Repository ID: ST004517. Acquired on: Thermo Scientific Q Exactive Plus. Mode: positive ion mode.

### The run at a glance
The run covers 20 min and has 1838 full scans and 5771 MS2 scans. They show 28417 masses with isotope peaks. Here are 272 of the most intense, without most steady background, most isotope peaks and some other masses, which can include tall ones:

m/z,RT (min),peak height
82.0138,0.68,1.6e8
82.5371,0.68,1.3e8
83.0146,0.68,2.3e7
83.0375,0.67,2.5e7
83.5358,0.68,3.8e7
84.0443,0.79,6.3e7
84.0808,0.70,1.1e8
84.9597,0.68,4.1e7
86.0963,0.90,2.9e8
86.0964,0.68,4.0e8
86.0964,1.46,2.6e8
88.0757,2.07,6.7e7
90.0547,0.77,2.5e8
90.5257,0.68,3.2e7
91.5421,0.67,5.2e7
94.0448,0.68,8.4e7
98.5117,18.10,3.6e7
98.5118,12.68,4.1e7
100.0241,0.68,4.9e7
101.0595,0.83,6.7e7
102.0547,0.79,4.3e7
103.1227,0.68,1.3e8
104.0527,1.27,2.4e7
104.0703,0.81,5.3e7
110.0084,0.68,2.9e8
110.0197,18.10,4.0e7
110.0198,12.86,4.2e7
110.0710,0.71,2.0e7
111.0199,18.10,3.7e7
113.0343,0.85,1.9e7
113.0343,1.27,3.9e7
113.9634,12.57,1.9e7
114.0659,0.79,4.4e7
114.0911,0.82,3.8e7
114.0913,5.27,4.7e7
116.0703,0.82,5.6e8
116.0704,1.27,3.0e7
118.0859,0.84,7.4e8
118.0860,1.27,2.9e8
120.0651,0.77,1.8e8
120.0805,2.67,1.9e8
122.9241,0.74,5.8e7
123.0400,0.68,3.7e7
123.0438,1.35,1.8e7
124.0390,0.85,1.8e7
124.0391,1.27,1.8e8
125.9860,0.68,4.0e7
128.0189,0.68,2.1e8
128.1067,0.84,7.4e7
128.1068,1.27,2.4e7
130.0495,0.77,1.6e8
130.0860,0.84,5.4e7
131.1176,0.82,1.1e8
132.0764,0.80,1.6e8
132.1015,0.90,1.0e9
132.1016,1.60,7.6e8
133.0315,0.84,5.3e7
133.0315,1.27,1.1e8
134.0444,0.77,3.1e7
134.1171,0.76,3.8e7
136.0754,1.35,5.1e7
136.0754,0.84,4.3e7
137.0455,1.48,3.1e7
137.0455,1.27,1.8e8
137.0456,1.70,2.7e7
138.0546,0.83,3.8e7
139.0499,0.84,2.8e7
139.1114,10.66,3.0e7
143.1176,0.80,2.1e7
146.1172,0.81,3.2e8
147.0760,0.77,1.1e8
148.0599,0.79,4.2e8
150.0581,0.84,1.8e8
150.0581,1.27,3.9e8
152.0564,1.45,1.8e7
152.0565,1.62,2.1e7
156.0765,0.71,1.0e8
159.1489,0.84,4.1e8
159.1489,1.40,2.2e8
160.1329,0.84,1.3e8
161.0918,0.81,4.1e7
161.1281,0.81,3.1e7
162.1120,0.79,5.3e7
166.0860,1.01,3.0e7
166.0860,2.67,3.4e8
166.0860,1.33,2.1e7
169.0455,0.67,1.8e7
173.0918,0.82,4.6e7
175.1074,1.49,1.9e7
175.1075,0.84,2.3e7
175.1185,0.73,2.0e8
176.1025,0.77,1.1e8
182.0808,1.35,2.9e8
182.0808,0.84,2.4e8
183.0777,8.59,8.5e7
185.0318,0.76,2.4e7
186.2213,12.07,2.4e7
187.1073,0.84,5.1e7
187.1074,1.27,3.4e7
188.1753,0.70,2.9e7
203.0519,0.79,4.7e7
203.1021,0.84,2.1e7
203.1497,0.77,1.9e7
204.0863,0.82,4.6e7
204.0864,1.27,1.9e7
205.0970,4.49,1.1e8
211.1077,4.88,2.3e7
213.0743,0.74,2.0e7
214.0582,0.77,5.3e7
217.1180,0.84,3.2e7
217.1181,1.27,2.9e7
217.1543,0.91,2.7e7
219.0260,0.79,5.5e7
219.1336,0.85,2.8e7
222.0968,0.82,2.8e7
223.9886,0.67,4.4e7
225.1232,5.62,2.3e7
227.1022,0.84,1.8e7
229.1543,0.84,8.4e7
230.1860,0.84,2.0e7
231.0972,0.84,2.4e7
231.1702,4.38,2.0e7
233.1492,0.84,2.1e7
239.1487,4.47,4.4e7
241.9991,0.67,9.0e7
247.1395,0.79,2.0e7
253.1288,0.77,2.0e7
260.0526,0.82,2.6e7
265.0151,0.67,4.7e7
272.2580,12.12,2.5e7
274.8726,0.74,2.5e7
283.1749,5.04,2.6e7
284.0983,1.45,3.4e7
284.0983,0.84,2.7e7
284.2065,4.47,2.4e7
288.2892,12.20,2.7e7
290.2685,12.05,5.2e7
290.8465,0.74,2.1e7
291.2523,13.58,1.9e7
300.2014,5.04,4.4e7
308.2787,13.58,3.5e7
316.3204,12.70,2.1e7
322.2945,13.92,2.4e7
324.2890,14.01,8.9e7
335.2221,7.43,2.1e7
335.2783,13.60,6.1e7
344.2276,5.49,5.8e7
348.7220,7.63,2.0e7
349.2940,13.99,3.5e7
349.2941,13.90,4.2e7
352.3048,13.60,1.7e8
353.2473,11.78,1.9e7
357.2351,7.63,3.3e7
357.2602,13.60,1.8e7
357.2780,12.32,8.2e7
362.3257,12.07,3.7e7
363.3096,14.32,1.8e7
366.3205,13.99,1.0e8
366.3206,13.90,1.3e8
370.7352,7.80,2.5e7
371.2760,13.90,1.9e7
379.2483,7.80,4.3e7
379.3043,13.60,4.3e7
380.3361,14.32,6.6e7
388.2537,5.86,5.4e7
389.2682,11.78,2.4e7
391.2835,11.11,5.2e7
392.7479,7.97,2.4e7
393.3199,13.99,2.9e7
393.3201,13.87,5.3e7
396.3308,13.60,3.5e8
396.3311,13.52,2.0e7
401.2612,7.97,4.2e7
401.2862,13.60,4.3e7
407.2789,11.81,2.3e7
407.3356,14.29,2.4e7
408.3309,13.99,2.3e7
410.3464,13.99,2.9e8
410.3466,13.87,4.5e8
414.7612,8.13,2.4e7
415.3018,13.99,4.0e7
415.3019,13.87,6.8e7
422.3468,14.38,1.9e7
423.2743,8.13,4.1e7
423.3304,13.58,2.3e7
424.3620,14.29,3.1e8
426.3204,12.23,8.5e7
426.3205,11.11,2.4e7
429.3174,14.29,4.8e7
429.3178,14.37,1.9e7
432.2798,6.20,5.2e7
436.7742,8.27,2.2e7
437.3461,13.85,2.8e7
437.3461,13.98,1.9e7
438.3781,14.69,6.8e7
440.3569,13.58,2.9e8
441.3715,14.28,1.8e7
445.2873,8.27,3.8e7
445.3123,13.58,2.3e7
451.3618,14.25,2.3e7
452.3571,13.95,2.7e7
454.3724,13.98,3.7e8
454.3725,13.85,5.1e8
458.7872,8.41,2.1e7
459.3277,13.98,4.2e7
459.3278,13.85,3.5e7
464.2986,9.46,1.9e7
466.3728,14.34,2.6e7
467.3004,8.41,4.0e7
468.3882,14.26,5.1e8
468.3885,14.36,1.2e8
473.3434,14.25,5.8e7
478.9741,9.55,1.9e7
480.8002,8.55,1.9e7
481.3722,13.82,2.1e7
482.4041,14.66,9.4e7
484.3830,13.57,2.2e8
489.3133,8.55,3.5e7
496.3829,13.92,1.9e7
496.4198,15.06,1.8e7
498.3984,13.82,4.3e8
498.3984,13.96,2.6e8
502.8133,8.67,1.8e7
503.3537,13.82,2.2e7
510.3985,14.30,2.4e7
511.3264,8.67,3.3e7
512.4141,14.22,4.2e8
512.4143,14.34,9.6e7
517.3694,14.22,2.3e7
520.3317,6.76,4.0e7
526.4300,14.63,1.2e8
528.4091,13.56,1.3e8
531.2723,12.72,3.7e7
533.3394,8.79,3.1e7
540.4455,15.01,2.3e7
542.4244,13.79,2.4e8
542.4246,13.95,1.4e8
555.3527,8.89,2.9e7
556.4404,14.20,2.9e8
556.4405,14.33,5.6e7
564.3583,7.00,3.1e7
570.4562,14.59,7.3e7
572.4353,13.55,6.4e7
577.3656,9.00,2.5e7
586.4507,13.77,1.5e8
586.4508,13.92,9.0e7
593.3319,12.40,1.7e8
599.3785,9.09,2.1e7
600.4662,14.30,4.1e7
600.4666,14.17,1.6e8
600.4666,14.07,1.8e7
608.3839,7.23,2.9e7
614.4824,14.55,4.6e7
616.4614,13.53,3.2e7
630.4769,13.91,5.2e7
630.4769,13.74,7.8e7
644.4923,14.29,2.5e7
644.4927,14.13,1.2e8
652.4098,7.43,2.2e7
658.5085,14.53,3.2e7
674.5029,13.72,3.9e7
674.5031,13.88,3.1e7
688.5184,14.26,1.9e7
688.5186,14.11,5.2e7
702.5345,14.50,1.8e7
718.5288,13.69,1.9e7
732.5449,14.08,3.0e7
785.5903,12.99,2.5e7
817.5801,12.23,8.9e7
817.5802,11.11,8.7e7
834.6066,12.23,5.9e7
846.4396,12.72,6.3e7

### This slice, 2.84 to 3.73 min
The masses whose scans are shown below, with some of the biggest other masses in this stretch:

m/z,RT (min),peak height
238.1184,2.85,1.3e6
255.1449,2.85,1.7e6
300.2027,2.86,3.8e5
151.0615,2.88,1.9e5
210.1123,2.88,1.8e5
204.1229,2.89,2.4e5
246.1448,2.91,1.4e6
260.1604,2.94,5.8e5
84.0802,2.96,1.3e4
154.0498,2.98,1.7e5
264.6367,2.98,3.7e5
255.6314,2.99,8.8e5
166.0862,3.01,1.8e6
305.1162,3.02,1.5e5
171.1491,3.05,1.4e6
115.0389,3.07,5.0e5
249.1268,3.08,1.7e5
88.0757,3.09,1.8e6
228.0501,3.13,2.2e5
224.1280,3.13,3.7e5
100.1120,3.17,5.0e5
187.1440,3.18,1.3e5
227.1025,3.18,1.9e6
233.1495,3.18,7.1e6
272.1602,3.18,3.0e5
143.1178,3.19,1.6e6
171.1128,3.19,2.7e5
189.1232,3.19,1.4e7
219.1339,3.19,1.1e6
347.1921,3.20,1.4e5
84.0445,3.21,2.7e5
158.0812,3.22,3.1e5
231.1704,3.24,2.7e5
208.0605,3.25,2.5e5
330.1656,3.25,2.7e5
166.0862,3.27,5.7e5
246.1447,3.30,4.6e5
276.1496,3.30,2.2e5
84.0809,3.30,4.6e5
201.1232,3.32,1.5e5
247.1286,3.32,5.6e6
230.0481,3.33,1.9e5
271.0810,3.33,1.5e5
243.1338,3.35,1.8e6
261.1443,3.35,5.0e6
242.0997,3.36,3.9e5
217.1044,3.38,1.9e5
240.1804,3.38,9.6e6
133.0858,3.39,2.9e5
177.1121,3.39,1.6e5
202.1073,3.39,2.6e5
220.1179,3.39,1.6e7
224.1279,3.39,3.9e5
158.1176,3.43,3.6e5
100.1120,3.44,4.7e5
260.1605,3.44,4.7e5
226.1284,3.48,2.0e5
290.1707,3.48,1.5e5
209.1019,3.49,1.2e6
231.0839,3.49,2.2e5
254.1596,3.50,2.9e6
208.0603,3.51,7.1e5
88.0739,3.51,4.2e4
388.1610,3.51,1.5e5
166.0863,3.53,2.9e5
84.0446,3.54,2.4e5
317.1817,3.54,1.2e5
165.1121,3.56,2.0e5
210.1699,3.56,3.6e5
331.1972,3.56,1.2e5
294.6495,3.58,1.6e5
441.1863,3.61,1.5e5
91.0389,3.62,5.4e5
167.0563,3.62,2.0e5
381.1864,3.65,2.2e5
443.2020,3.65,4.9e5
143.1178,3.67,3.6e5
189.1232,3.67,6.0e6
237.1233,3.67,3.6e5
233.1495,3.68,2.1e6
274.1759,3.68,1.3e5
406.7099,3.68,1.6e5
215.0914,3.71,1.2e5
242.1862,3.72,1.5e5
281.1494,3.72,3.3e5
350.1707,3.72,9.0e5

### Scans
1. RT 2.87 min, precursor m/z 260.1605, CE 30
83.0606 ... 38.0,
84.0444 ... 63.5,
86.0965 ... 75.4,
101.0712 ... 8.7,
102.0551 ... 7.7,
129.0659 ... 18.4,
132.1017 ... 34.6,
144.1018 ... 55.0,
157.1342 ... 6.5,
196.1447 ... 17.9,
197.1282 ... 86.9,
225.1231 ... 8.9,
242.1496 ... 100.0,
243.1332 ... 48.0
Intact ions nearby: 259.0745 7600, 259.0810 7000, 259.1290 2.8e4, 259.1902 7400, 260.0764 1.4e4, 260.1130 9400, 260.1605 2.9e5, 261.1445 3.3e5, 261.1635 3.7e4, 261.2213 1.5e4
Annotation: Likely formula C11H21N3O4 ([M+H]+, ion C11H22N3O4+).
Assigned peaks: 243.1332 = C11H19N2O4+ | 242.1496 = C11H20N3O3+ | 225.1231 = C11H17N2O3+ | 197.1282 = C10H17N2O2+ | 196.1447 = C10H18N3O+ | 157.1342 = C8H17N2O+ | 144.1018 = C7H14NO2+ | 132.1017 = C6H14NO2+ | 129.0659 = C5H9N2O2+ | 102.0551 = C4H8NO2+ | 101.0712 = C4H9N2O+ | 86.0965 = C5H12N+ | 84.0444 = C4H6NO+ | 83.0606 = C4H7N2+
Structure candidates for C11H21N3O4 [M+H]+, most likely first: Gln-Ile, CCC(C)C(NC(=O)C(N)CCC(N)=O)C(=O)O, p=10% | Gln-Leu, CC(C)CC(NC(=O)C(N)CCC(N)=O)C(=O)O, p=6% | something else, p=84%

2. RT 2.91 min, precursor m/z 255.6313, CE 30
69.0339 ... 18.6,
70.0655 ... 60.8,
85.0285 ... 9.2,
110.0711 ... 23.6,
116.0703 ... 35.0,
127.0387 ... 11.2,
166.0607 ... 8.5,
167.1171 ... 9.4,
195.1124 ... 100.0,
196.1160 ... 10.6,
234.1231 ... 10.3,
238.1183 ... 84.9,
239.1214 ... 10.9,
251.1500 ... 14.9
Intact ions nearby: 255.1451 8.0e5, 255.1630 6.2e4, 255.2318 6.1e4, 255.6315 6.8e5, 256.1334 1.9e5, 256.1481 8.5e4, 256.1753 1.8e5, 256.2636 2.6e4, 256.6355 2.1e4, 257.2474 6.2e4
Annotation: Not annotated. The spectrum may be mixed.

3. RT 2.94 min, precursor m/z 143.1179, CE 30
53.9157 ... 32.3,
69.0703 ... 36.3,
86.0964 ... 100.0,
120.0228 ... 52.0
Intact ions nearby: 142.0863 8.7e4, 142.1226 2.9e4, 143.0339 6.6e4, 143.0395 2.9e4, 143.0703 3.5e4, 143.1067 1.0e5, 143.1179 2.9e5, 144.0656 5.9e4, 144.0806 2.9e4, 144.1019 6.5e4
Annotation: The ion is C7H15N2O+.
Assigned peaks: 86.0964 = C5H12N+ | 69.0703 = C5H9+

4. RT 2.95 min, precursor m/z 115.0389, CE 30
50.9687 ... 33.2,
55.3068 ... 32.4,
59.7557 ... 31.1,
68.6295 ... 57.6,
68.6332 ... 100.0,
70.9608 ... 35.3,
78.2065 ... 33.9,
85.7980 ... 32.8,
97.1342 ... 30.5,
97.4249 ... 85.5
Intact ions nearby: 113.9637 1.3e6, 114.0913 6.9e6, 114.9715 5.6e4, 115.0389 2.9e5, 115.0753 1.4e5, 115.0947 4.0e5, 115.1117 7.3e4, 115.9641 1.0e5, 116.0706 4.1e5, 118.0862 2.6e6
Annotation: Best ion formula, uncertain: C5H7O3+. Possibly formed in the source. Some main peaks are unassigned, so the spectrum may be mixed. The spectrum may be mixed.

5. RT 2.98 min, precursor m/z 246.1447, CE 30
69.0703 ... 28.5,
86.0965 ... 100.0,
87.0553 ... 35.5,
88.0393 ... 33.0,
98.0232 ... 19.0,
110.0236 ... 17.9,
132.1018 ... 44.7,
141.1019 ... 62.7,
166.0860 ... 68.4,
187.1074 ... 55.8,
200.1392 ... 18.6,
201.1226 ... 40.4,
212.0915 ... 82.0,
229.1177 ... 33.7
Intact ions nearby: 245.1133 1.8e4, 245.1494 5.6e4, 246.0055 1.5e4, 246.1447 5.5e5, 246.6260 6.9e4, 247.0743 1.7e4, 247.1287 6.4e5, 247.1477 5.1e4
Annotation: Likely formula C10H19N3O4 ([M+H]+, ion C10H20N3O4+). Class: Carboxylic acids and derivatives.
Assigned peaks: 229.1177 = C10H17N2O4+ | 201.1226 = C9H17N2O3+ | 200.1392 = C9H18N3O2+ | 187.1074 = C8H15N2O3+ | 166.0860 = C9H12NO2+ | 141.1019 = C7H13N2O+ | 132.1018 = C6H14NO2+ | 110.0236 = C5H4NO2+ | 98.0232 = C4H4NO2+ | 88.0393 = C3H6NO2+ | 87.0553 = C3H7N2O+ | 86.0965 = C5H12N+ | 69.0703 = C5H9+
Structure candidates for C10H19N3O4 [M+H]+, most likely first: Asparaginyl-Isoleucine, CCC(C)C(NC(=O)C(N)CC(N)=O)C(=O)O, p=18% | Asn-Leu, CC(C)CC(NC(=O)C(N)CC(N)=O)C(=O)O, p=4% | something else, p=78%

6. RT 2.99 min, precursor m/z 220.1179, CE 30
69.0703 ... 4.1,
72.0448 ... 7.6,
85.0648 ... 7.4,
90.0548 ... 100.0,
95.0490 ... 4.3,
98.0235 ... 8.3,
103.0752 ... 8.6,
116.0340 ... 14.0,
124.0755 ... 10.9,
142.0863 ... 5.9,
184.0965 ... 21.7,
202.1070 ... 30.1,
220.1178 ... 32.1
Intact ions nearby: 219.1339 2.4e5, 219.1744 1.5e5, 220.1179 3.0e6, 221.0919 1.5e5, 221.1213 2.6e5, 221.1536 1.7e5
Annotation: pantothenic acid, C9H17NO5, [M+H]+, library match (level 2). SMILES CC(C)(CO)C(O)C(=O)NCCC(=O)O Regioisomers cannot be ruled out by MS2. Class: Organooxygen compounds.
Assigned peaks: 220.1178 = C9H18NO5+ (precursor) | 202.1070 = C9H16NO4+ | 184.0965 = C9H14NO3+ | 142.0863 = C7H12NO2+ | 124.0755 = C7H10NO+ | 116.0340 = C4H6NO3+ | 103.0752 = C5H11O2+ | 98.0235 = C4H4NO2+ | 95.0490 = C6H7O+ | 90.0548 = C3H8NO2+ | 85.0648 = C5H9O+ | 72.0448 = C3H6NO+ | 69.0703 = C5H9+

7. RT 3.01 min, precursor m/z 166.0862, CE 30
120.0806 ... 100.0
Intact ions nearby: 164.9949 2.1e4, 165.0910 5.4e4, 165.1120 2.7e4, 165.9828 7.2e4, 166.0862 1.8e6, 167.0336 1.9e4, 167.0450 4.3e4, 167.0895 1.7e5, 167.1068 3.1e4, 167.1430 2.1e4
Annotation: The ion is C9H12NO2+. Class: Carboxylic acids and derivatives.
Assigned peaks: 120.0806 = C8H10N+

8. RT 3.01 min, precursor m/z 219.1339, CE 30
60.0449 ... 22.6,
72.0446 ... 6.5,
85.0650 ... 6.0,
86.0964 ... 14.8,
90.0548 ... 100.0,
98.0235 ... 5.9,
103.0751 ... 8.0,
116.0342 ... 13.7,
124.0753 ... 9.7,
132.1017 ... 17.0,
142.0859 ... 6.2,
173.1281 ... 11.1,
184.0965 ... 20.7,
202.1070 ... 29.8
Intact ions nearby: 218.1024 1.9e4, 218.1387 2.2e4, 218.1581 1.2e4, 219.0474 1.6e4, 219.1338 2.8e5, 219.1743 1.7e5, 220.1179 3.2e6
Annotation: Likely formula C9H18N2O4 ([M+H]+, ion C9H19N2O4+).
Assigned peaks: 202.1070 = C9H16NO4+ | 184.0965 = C9H14NO3+ | 173.1281 = C8H17N2O2+ | 142.0859 = C7H12NO2+ | 132.1017 = C6H14NO2+ | 124.0753 = C7H10NO+ | 116.0342 = C4H6NO3+ | 103.0751 = C5H11O2+ | 98.0235 = C4H4NO2+ | 90.0548 = C3H8NO2+ | 86.0964 = C5H12N+ | 85.0650 = C5H9O+ | 72.0446 = C3H6NO+ | 60.0449 = C2H6NO+
Structure candidates for C9H18N2O4 [M+H]+, most likely first: Pantothenamide, CC(C)(CO)C(O)C(=O)NCCC(N)=O, p=47% | CC(C)(CN)C(O)C(=O)NCCC(=O)O, p=4% | something else, p=49%

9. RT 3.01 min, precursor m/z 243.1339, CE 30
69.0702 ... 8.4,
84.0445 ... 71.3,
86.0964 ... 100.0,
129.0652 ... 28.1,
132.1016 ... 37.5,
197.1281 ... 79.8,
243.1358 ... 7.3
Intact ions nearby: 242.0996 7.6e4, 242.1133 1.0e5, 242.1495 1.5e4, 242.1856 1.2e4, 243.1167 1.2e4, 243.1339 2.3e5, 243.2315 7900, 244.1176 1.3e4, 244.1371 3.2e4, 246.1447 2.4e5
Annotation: Likely formula C11H18N2O4 ([M+H]+, ion C11H19N2O4+). Class: Carboxylic acids and derivatives.
Assigned peaks: 243.1358 = C11H19N2O4+ (precursor) | 197.1281 = C10H17N2O2+ | 132.1016 = C6H14NO2+ | 129.0652 = C5H9N2O2+ | 86.0964 = C5H12N+ | 84.0445 = C4H6NO+ | 69.0702 = C5H9+
Structure candidates for C11H18N2O4 [M+H]+, most likely first: 3-(5-butan-2-yl-3,6-dioxopiperazin-2-yl)propanoic acid, CCC(C)C1NC(=O)C(CCC(=O)O)NC1=O, p=5% | PyroglutamylIsoleucine, CCC(C)C(NC(=O)C1CCC(=O)N1)C(=O)O, p=5% | Pyroglutamylleucine, CC(C)CC(NC(=O)C1CCC(=O)N1)C(=O)O, p=5% | something else, p=85%

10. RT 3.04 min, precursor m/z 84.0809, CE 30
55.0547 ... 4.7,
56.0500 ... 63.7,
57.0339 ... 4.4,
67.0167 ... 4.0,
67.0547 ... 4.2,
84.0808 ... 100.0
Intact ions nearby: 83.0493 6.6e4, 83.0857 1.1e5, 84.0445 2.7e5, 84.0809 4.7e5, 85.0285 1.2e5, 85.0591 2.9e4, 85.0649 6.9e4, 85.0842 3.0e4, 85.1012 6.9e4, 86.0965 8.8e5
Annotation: The ion is C5H10N+. Possibly formed in the source.
Assigned peaks: 84.0808 = C5H10N+ (precursor) | 67.0547 = C5H7+ | 56.0500 = C3H6N+ | 55.0547 = C4H7+

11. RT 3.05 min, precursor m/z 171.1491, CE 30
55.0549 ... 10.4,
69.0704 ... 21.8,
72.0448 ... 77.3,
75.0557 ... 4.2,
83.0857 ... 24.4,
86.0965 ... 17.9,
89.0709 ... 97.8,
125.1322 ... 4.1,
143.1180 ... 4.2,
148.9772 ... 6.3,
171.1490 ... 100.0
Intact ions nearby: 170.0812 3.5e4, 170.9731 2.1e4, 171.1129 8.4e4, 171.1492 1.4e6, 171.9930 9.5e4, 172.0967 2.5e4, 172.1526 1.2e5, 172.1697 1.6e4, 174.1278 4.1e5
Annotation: Likely formula C9H18N2O ([M+H]+, ion C9H19N2O+).
Assigned peaks: 171.1490 = C9H19N2O+ (precursor) | 143.1180 = C7H15N2O+ | 89.0709 = C3H9N2O+ | 86.0965 = C5H12N+ | 83.0857 = C6H11+ | 75.0557 = C2H7N2O+ | 72.0448 = C3H6NO+ | 69.0704 = C5H9+ | 55.0549 = C4H7+
Structure candidates for C9H18N2O [M+H]+, most likely first: 3-Cyclohexyl-1,1-dimethylurea, CN(C)C(=O)NC1CCCCC1, p=27% | something else, p=73%

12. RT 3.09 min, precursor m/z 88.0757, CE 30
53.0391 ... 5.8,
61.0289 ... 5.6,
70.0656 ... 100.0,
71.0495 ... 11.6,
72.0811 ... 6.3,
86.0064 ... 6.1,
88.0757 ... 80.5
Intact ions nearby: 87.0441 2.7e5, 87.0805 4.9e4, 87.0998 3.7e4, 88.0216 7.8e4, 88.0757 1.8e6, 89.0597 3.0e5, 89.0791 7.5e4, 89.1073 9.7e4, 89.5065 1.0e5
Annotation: Likely formula C4H9NO ([M+H]+, ion C4H10NO+).
Assigned peaks: 88.0757 = C4H10NO+ (precursor) | 71.0495 = C4H7O+ | 70.0656 = C4H8N+ | 53.0391 = C4H5+
Structure candidates for C4H9NO [M+H]+, most likely first: 3-iminobutan-2-ol, CC(=N)C(C)O, p=13% | 4-iminobutan-2-ol, CC(O)CC=N, p=8% | 4-iminobutan-1-ol, N=CCCCO, p=5% | something else, p=74%

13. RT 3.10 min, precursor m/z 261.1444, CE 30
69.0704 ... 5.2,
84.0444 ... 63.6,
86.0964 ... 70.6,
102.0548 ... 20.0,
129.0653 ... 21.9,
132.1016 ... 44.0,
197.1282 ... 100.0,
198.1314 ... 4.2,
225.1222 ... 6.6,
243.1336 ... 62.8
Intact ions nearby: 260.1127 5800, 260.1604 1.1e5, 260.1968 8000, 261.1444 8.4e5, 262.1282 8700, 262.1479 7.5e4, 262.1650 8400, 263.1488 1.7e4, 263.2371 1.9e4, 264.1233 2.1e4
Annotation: Likely formula C11H20N2O5 ([M+H]+, ion C11H21N2O5+). Class: Carboxylic acids and derivatives.
Assigned peaks: 243.1336 = C11H19N2O4+ | 225.1222 = C11H17N2O3+ | 197.1282 = C10H17N2O2+ | 132.1016 = C6H14NO2+ | 129.0653 = C5H9N2O2+ | 102.0548 = C4H8NO2+ | 86.0964 = C5H12N+ | 84.0444 = C4H6NO+ | 69.0704 = C5H9+
Structure candidates for C11H20N2O5 [M+H]+, most likely first: glutamylisoleucine, CCC(C)C(NC(=O)C(N)CCC(=O)O)C(=O)O, p=43% | Glu-Leu, CC(C)CC(NC(=O)C(N)CCC(=O)O)C(=O)O, p=3% | gamma-Glu-Ile, CCC(C)C(NC(=O)CCC(N)C(=O)O)C(=O)O, p=3% | something else, p=51%

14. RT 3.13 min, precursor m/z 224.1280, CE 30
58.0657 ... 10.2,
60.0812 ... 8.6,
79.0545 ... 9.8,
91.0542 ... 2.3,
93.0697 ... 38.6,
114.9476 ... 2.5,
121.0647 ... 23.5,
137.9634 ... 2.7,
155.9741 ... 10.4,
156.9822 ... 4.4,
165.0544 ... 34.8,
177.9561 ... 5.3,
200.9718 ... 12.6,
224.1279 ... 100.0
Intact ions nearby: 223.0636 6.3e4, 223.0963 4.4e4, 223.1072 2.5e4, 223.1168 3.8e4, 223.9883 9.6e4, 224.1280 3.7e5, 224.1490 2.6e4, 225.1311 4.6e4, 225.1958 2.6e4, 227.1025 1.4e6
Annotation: The ion is C12H18NO3+.
Assigned peaks: 224.1279 = C12H18NO3+ (precursor) | 165.0544 = C9H9O3+ | 121.0647 = C8H9O+ | 93.0697 = C7H9+ | 91.0542 = C7H7+ | 79.0545 = C6H7+ | 60.0812 = C3H10N+ | 58.0657 = C3H8N+

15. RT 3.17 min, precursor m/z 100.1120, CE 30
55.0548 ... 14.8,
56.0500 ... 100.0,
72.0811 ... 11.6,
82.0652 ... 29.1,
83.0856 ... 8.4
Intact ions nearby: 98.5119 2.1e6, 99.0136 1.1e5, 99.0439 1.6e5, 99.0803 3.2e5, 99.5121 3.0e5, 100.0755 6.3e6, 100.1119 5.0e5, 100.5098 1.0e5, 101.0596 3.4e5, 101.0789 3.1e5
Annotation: Likely formula C6H13N ([M+H]+, ion C6H14N+).
Assigned peaks: 83.0856 = C6H11+ | 72.0811 = C4H10N+ | 56.0500 = C3H6N+ | 55.0548 = C4H7+
Structure candidates for C6H13N [M+H]+, most likely first: Cyclohexylamine, NC1CCCCC1, p=43% | something else, p=57%

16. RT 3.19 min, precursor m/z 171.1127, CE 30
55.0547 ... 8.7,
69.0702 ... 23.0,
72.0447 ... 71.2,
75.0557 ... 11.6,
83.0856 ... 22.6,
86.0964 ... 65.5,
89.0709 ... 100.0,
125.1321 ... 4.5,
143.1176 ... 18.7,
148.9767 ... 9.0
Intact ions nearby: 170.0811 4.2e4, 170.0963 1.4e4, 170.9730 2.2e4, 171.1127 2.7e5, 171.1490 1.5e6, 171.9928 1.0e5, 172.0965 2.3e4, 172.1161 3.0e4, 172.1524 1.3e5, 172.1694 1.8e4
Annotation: The ion is C8H15N2O2+.
Assigned peaks: 143.1176 = C7H15N2O+ | 89.0709 = C3H9N2O+ | 86.0964 = C5H12N+ | 83.0856 = C6H11+ | 75.0557 = C2H7N2O+ | 72.0447 = C3H6NO+ | 69.0702 = C5H9+ | 55.0547 = C4H7+

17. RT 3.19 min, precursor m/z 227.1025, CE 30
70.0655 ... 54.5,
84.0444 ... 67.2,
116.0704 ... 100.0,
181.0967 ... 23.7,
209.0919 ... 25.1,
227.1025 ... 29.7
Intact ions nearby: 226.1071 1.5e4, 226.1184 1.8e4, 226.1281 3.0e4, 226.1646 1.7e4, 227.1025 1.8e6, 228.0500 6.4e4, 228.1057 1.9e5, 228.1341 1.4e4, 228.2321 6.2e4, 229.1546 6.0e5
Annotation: PyroGlu-Pro, C10H14N2O4, [M+H]+, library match (level 2). SMILES O=C(O)C1CCCN1C(=O)C1CCC(=O)N1.
Assigned peaks: 227.1025 = C10H15N2O4+ (precursor) | 209.0919 = C10H13N2O3+ | 181.0967 = C9H13N2O2+ | 116.0704 = C5H10NO2+ | 84.0444 = C4H6NO+ | 70.0655 = C4H8N+ pyrrolinium (proline/pyrrolidine immonium)

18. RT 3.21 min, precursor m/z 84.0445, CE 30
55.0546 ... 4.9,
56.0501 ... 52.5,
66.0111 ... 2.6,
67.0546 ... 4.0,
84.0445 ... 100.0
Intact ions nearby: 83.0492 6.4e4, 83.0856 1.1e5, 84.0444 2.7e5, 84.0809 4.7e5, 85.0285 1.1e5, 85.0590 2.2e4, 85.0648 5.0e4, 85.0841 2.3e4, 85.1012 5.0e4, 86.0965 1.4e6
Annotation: The ion is C4H6NO+. Possibly formed in the source.
Assigned peaks: 84.0445 = C4H6NO+ (precursor) | 56.0501 = C3H6N+

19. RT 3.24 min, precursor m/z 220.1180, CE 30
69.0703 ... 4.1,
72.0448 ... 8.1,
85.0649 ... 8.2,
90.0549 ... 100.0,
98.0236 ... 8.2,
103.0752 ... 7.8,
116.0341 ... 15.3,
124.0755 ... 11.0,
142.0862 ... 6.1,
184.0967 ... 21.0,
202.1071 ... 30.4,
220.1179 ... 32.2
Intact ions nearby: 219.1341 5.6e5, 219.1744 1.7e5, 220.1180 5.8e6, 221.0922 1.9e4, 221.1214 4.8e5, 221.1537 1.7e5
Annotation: Neutral formula C9H17NO5 ([M+H]+); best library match pantothenic acid, SMILES CC(C)(CO)C(O)C(=O)NCCC(=O)O. Class: Organooxygen compounds.
Assigned peaks: 220.1179 = C9H18NO5+ (precursor) | 202.1071 = C9H16NO4+ | 184.0967 = C9H14NO3+ | 142.0862 = C7H12NO2+ | 124.0755 = C7H10NO+ | 116.0341 = C4H6NO3+ | 103.0752 = C5H11O2+ | 98.0236 = C4H4NO2+ | 90.0549 = C3H8NO2+ | 85.0649 = C5H9O+ | 72.0448 = C3H6NO+ | 69.0703 = C5H9+

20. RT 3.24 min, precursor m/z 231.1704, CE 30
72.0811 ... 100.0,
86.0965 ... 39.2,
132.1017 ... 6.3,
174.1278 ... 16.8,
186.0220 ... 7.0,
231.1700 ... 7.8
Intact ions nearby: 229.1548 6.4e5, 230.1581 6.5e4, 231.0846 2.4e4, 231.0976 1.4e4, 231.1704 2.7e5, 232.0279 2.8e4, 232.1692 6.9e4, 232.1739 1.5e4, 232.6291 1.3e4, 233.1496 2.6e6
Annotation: Putatively ValylIsoleucine (C11H22N2O3, [M+H]+): CCC(C)C(NC(=O)C(N)C(C)C)C(=O)O Stereochemistry is not determined.
Assigned peaks: 231.1700 = C11H23N2O3+ (precursor) | 132.1017 = C6H14NO2+ | 86.0965 = C5H12N+ | 72.0811 = C4H10N+

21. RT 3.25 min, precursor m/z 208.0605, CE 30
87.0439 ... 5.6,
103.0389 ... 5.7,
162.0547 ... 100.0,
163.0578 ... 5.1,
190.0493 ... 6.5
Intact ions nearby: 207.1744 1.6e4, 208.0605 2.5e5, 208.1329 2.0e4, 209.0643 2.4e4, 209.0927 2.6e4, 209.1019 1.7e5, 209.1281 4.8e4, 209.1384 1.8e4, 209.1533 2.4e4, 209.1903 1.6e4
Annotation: Likely formula C10H9NO4 ([M+H]+, ion C10H10NO4+).
Assigned peaks: 190.0493 = C10H8NO3+ | 162.0547 = C9H8NO2+ | 103.0389 = C4H7O3+ | 87.0439 = C4H7O2+

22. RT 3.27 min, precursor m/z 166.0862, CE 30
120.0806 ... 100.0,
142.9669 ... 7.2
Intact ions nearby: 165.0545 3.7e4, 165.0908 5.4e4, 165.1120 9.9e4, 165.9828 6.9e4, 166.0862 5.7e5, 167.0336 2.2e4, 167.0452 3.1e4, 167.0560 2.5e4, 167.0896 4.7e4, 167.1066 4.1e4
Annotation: The ion is C9H12NO2+. Class: Carboxylic acids and derivatives.
Assigned peaks: 120.0806 = C8H10N+

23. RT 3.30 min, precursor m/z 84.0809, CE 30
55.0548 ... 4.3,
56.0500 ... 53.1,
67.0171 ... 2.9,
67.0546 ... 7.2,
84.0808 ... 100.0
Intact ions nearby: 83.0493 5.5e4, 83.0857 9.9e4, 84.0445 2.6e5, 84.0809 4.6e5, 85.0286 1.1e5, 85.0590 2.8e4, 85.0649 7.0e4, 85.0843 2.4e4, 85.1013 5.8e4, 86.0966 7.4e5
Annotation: The ion is C5H10N+. Possibly formed in the source.
Assigned peaks: 84.0808 = C5H10N+ (precursor) | 67.0546 = C5H7+ | 56.0500 = C3H6N+ | 55.0548 = C4H7+

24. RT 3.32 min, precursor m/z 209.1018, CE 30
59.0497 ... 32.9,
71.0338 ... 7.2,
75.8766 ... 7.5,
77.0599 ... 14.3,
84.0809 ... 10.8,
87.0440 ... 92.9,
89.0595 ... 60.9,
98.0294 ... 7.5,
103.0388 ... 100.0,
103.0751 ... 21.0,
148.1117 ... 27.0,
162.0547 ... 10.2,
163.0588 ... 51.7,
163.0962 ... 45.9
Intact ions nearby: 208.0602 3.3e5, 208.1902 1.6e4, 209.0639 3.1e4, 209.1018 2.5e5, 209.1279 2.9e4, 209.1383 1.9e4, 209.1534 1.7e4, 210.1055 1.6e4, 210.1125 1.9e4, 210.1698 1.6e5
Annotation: Level 4: C8H16O6 | [M+H]+.
Assigned peaks: 163.0962 = C7H15O4+ | 103.0751 = C5H11O2+ | 103.0388 = C4H7O3+ | 89.0595 = C4H9O2+ | 87.0440 = C4H7O2+ | 77.0599 = C3H9O2+ | 59.0497 = C3H7O+

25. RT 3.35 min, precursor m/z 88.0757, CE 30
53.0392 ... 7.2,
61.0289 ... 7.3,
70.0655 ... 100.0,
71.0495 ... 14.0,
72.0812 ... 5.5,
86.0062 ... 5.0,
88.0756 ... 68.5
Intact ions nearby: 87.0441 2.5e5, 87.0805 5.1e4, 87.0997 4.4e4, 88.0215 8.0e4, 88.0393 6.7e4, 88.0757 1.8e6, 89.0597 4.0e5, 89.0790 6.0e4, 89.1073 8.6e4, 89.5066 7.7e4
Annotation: Likely formula C4H9NO ([M+H]+, ion C4H10NO+).
Assigned peaks: 88.0756 = C4H10NO+ (precursor) | 71.0495 = C4H7O+ | 70.0655 = C4H8N+ | 53.0392 = C4H5+
Structure candidates for C4H9NO [M+H]+, most likely first: 3-iminobutan-2-ol, CC(=N)C(C)O, p=13% | 4-iminobutan-2-ol, CC(O)CC=N, p=8% | 4-iminobutan-1-ol, N=CCCCO, p=5% | something else, p=74%

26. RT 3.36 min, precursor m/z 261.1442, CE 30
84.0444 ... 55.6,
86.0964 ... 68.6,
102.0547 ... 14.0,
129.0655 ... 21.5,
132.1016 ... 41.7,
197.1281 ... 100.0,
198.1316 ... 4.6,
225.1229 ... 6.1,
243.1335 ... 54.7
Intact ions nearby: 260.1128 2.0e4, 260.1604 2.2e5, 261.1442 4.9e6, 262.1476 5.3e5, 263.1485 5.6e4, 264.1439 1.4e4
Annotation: Likely formula C11H20N2O5 ([M+H]+, ion C11H21N2O5+). Class: Carboxylic acids and derivatives.
Assigned peaks: 243.1335 = C11H19N2O4+ | 225.1229 = C11H17N2O3+ | 197.1281 = C10H17N2O2+ | 132.1016 = C6H14NO2+ | 129.0655 = C5H9N2O2+ | 102.0547 = C4H8NO2+ | 86.0964 = C5H12N+ | 84.0444 = C4H6NO+
Structure candidates for C11H20N2O5 [M+H]+, most likely first: glutamylisoleucine, CCC(C)C(NC(=O)C(N)CCC(=O)O)C(=O)O, p=43% | Glu-Leu, CC(C)CC(NC(=O)C(N)CCC(=O)O)C(=O)O, p=3% | gamma-Glu-Ile, CCC(C)C(NC(=O)CCC(N)C(=O)O)C(=O)O, p=3% | something else, p=51%

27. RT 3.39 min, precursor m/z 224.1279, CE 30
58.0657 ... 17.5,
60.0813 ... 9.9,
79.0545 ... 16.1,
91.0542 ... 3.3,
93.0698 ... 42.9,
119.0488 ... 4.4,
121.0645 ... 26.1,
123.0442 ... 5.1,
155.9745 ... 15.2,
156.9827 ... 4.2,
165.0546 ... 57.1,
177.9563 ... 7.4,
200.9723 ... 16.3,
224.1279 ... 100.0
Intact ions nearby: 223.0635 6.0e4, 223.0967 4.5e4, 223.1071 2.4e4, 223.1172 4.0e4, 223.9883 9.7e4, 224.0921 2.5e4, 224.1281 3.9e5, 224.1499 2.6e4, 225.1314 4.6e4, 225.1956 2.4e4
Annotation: The ion is C12H18NO3+.
Assigned peaks: 224.1279 = C12H18NO3+ (precursor) | 165.0546 = C9H9O3+ | 123.0442 = C7H7O2+ | 121.0645 = C8H9O+ | 119.0488 = C8H7O+ | 93.0698 = C7H9+ | 91.0542 = C7H7+ | 79.0545 = C6H7+ | 60.0813 = C3H10N+ | 58.0657 = C3H8N+

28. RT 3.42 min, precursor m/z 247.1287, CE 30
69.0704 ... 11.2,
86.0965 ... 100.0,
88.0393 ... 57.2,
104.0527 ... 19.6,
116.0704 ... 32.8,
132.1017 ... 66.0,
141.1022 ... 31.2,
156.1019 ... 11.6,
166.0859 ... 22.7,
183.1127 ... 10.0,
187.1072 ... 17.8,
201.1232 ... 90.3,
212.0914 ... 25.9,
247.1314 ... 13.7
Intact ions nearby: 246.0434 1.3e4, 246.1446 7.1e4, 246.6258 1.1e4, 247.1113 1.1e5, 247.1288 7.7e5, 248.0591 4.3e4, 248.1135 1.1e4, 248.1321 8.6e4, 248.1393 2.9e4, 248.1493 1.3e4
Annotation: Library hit: aspartylleucine; C10H18N2O5; [M+H]+; C(=O)(O)C(CC(C)C)NC(=O)C(N)CC(=O)O. No standard was run, so an isomer is possible. Belongs to Organic acids and derivatives / Carboxylic acids and derivatives.
Assigned peaks: 247.1314 = C10H19N2O5+ (precursor) | 212.0914 = C10H14NO4+ | 201.1232 = C9H17N2O3+ | 187.1072 = C8H15N2O3+ | 183.1127 = C9H15N2O2+ | 166.0859 = C9H12NO2+ | 156.1019 = C8H14NO2+ | 141.1022 = C7H13N2O+ | 132.1017 = C6H14NO2+ | 116.0704 = C5H10NO2+ | 88.0393 = C3H6NO2+ | 86.0965 = C5H12N+ | 69.0704 = C5H9+

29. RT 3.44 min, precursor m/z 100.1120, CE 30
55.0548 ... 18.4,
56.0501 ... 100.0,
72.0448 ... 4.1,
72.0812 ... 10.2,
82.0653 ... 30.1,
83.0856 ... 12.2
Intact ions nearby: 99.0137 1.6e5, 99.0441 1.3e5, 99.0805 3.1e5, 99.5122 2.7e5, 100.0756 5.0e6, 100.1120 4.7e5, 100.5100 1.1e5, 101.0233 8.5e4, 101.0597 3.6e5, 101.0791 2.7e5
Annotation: Likely formula C6H13N ([M+H]+, ion C6H14N+).
Assigned peaks: 83.0856 = C6H11+ | 72.0812 = C4H10N+ | 56.0501 = C3H6N+ | 55.0548 = C4H7+
Structure candidates for C6H13N [M+H]+, most likely first: Cyclohexylamine, NC1CCCCC1, p=44% | something else, p=56%

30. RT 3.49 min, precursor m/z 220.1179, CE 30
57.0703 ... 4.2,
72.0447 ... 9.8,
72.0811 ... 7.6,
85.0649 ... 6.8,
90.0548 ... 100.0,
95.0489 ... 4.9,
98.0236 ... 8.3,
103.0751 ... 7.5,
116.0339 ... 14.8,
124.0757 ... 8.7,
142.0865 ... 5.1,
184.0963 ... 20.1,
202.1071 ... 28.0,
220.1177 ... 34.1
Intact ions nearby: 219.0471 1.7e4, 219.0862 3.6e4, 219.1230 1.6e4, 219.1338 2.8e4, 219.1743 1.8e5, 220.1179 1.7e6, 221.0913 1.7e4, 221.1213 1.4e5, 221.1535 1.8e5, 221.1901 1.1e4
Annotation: Neutral formula C9H17NO5 ([M+H]+); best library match pantothenic acid, SMILES CC(C)(CO)C(O)C(=O)NCCC(=O)O. Regioisomers cannot be ruled out by MS2. (Organooxygen compounds).
Assigned peaks: 220.1177 = C9H18NO5+ (precursor) | 202.1071 = C9H16NO4+ | 184.0963 = C9H14NO3+ | 142.0865 = C7H12NO2+ | 124.0757 = C7H10NO+ | 116.0339 = C4H6NO3+ | 103.0751 = C5H11O2+ | 98.0236 = C4H4NO2+ | 95.0489 = C6H7O+ | 90.0548 = C3H8NO2+ | 85.0649 = C5H9O+ | 72.0447 = C3H6NO+ | 57.0703 = C4H9+

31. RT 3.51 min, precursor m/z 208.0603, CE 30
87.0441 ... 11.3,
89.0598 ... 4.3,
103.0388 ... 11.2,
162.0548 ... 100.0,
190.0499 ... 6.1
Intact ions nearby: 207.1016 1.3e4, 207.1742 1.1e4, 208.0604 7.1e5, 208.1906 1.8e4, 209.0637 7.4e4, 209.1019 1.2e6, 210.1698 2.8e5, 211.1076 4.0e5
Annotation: Likely formula C10H9NO4 ([M+H]+, ion C10H10NO4+).
Assigned peaks: 190.0499 = C10H8NO3+ | 162.0548 = C9H8NO2+ | 103.0388 = C4H7O3+ | 87.0441 = C4H7O2+
Structure candidates for C10H9NO4 [M+H]+, most likely first: 2-(6-hydroxy-2-oxo-1,3-dihydroindol-3-yl)acetic acid, O=C(O)CC1C(=O)Nc2cc(O)ccc21, p=12% | 2-(7-hydroxy-2-oxo-1,3-dihydroindol-3-yl)acetic acid, O=C(O)CC1C(=O)Nc2c(O)cccc21, p=6% | 2-(5-hydroxy-2-oxo-1,3-dihydroindol-3-yl)acetic acid, O=C(O)CC1C(=O)Nc2ccc(O)cc21 (in silico), p=5% | something else, p=77%

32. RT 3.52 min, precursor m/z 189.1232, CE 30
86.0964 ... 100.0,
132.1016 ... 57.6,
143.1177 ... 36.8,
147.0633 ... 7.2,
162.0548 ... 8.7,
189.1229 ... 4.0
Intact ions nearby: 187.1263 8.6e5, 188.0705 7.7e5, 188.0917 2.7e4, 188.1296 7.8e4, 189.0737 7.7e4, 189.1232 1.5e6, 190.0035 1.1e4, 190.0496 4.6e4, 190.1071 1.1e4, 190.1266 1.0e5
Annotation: Likely formula C8H16N2O3 ([M+H]+, ion C8H17N2O3+). Class: Carboxylic acids and derivatives.
Assigned peaks: 189.1229 = C8H17N2O3+ (precursor) | 143.1177 = C7H15N2O+ | 132.1016 = C6H14NO2+ | 86.0964 = C5H12N+
Structure candidates for C8H16N2O3 [M+H]+, most likely first: Gly-Ile, CCC(C)C(NC(=O)CN)C(=O)O, p=15% | Gly-Leu, CC(C)CC(NC(=O)CN)C(=O)O, p=12% | something else, p=73%

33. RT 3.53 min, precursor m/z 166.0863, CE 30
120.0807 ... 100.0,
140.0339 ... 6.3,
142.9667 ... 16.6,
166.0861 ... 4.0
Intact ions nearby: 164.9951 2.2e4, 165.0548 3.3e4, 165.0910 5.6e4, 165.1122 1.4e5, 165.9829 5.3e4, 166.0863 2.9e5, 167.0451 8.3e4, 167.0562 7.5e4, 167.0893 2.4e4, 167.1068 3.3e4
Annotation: The ion is C9H12NO2+. Class: Carboxylic acids and derivatives.
Assigned peaks: 166.0861 = C9H12NO2+ (precursor) | 120.0807 = C8H10N+

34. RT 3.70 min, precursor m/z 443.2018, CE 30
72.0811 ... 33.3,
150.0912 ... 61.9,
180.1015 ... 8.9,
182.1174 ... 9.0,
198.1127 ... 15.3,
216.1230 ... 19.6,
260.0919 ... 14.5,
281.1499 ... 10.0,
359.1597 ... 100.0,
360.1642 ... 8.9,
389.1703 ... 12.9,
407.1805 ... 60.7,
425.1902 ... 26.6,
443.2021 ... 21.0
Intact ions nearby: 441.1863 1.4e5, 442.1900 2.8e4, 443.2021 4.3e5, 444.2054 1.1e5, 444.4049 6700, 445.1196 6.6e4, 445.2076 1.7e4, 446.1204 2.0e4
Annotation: Likely formula C20H30N2O9 ([M+H]+, ion C20H31N2O9+). Class: Carboxylic acids and derivatives.
Assigned peaks: 443.2021 = C20H31N2O9+ (precursor) | 425.1902 = C20H29N2O8+ | 407.1805 = C20H27N2O7+ | 389.1703 = C20H25N2O6+ | 359.1597 = C19H23N2O5+ | 281.1499 = C14H21N2O4+ | 216.1230 = C10H18NO4+ | 198.1127 = C10H16NO3+ | 182.1174 = C10H16NO2+ | 180.1015 = C10H14NO2+ | 150.0912 = C9H12NO+ | 72.0811 = C4H10N+
Structure candidates for C20H30N2O9 [M+H]+, most likely first: CC(C)C(NCC1(O)OCC(O)C(O)C1O)C(=O)NC(Cc1ccc(O)cc1)C(=O)O, p=10% | CC(C)C(NCC(=O)C(O)C(O)C(O)CO)C(=O)NC(Cc1ccc(O)cc1)C(=O)O (in silico), p=6% | something else, p=84%

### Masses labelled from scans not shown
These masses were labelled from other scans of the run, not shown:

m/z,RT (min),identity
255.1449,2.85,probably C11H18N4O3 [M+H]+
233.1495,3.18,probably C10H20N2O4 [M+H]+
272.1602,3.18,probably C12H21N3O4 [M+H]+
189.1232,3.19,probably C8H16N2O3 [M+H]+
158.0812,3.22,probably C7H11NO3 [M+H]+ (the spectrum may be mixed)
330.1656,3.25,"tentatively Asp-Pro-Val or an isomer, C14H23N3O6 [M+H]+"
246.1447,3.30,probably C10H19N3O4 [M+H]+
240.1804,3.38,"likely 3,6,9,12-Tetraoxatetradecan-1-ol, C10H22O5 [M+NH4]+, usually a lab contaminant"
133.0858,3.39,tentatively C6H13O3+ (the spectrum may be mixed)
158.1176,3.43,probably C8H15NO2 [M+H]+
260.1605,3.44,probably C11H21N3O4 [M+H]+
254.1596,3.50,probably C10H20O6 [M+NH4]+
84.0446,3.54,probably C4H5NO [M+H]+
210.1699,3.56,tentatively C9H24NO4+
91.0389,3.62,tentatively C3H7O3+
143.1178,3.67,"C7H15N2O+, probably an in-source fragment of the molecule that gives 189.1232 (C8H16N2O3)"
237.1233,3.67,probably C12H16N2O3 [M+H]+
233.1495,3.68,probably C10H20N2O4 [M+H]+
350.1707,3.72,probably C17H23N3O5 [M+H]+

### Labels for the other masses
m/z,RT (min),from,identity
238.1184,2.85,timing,probably [M+H-NH3]+ of the molecule that gives 255.1449 (C11H18N4O3)
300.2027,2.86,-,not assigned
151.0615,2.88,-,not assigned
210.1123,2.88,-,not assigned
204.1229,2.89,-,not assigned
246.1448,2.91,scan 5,probably C10H19N3O4 [M+H]+
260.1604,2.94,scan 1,probably C11H21N3O4 [M+H]+
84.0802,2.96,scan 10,C5H10N+
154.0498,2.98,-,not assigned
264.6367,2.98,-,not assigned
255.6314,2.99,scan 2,not assigned
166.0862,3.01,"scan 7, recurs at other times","C9H12NO2+ (perhaps background, or a peak's tail)"
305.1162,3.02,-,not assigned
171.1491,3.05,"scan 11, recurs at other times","probably C9H18N2O [M+H]+ (perhaps background, or a peak's tail)"
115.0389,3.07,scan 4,tentatively C5H7O3+ (the spectrum may be mixed)
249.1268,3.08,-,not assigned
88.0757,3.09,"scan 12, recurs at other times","probably C4H9NO [M+H]+ (perhaps background, or a peak's tail)"
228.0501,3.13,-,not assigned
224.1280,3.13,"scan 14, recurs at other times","C12H18NO3+ (perhaps background, or a peak's tail)"
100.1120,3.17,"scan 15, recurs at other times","probably C6H13N [M+H]+ (perhaps background, or a peak's tail)"
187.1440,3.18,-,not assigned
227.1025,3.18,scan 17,"putatively PyroGlu-Pro, C10H14N2O4 [M+H]+"
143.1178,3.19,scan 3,C7H15N2O+
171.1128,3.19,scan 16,C8H15N2O2+
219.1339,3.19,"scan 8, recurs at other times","probably C9H18N2O4 [M+H]+ (perhaps background, or a peak's tail)"
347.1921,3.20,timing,probably [M+NH4]+ of the molecule that gives 330.1656 (tentatively Asp-Pro-Val or an isomer)
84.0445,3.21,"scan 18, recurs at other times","C4H6NO+ (perhaps background, or a peak's tail)"
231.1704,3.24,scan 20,"putatively ValylIsoleucine or an isomer, C11H22N2O3 [M+H]+"
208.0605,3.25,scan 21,probably C10H9NO4 [M+H]+
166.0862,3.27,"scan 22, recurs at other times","C9H12NO2+ (perhaps background, or a peak's tail)"
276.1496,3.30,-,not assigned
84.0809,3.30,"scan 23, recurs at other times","C5H10N+ (perhaps background, or a peak's tail)"
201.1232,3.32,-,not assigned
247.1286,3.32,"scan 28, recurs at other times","putatively aspartylleucine or an isomer, C10H18N2O5 [M+H]+ (perhaps background, or a peak's tail)"
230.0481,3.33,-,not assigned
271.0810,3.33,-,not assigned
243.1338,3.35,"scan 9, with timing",probably [M+H-H2O]+ of the molecule that gives 261.1443 (C11H20N2O5)
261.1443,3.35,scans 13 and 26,probably C11H20N2O5 [M+H]+
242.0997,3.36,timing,probably [M+Na]+ of the molecule that gives 220.1179 (putatively pantothenic acid)
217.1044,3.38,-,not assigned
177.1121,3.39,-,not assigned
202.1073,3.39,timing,probably [M+H-H2O]+ of the molecule that gives 220.1179 (putatively pantothenic acid)
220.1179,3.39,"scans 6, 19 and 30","putatively pantothenic acid, C9H17NO5 [M+H]+"
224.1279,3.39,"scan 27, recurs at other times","C12H18NO3+ (perhaps background, or a peak's tail)"
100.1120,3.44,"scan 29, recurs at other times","probably C6H13N [M+H]+ (perhaps background, or a peak's tail)"
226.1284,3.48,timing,probably [M+NH4]+ of the molecule that gives 209.1019 (C8H16O6)
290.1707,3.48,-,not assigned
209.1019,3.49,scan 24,probably C8H16O6 [M+H]+
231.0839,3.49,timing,probably [M+Na]+ of the molecule that gives 209.1019 (C8H16O6)
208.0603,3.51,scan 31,probably C10H9NO4 [M+H]+
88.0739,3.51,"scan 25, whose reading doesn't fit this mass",not assigned
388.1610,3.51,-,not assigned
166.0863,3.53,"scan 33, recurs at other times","C9H12NO2+ (perhaps background, or a peak's tail)"
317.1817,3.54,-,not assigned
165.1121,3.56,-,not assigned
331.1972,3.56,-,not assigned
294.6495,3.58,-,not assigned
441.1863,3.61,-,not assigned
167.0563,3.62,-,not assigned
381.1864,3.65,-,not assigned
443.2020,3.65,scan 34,probably C20H30N2O9 [M+H]+
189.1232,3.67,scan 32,probably C8H16N2O3 [M+H]+
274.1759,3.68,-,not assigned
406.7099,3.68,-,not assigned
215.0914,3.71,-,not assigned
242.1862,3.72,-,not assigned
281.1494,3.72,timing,probably an in-source fragment of the molecule that gives 443.2020 (C20H30N2O9)

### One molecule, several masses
- At 2.85 min, 2 masses probably come from one molecule, C11H18N4O3: 255.1449 [M+H]+ and 238.1184 [M+H-NH3]+.
- At 3.25 min, 2 masses probably come from one molecule, tentatively Asp-Pro-Val or an isomer (C14H23N3O6): 330.1656 [M+H]+ and 347.1921 [M+NH4]+.
- At 3.35 min, 2 masses probably come from one molecule, C11H20N2O5: 261.1443 [M+H]+ and 243.1338 [M+H-H2O]+.
- At 3.39 min, 3 masses probably come from one molecule, putatively pantothenic acid (C9H17NO5): 220.1179 [M+H]+, 242.0997 [M+Na]+ and 202.1073 [M+H-H2O]+.
- At 3.49 min, 3 masses probably come from one molecule, C8H16O6: 209.1019 [M+H]+, 231.0839 [M+Na]+ and 226.1284 [M+NH4]+.
- At 3.65 min, 2 masses probably come from one molecule, C20H30N2O9: 443.2020 [M+H]+ and 281.1494 fragment.
- At 3.67 min, 2 masses probably come from one molecule, C8H16N2O3: 189.1232 [M+H]+ and 143.1178 fragment.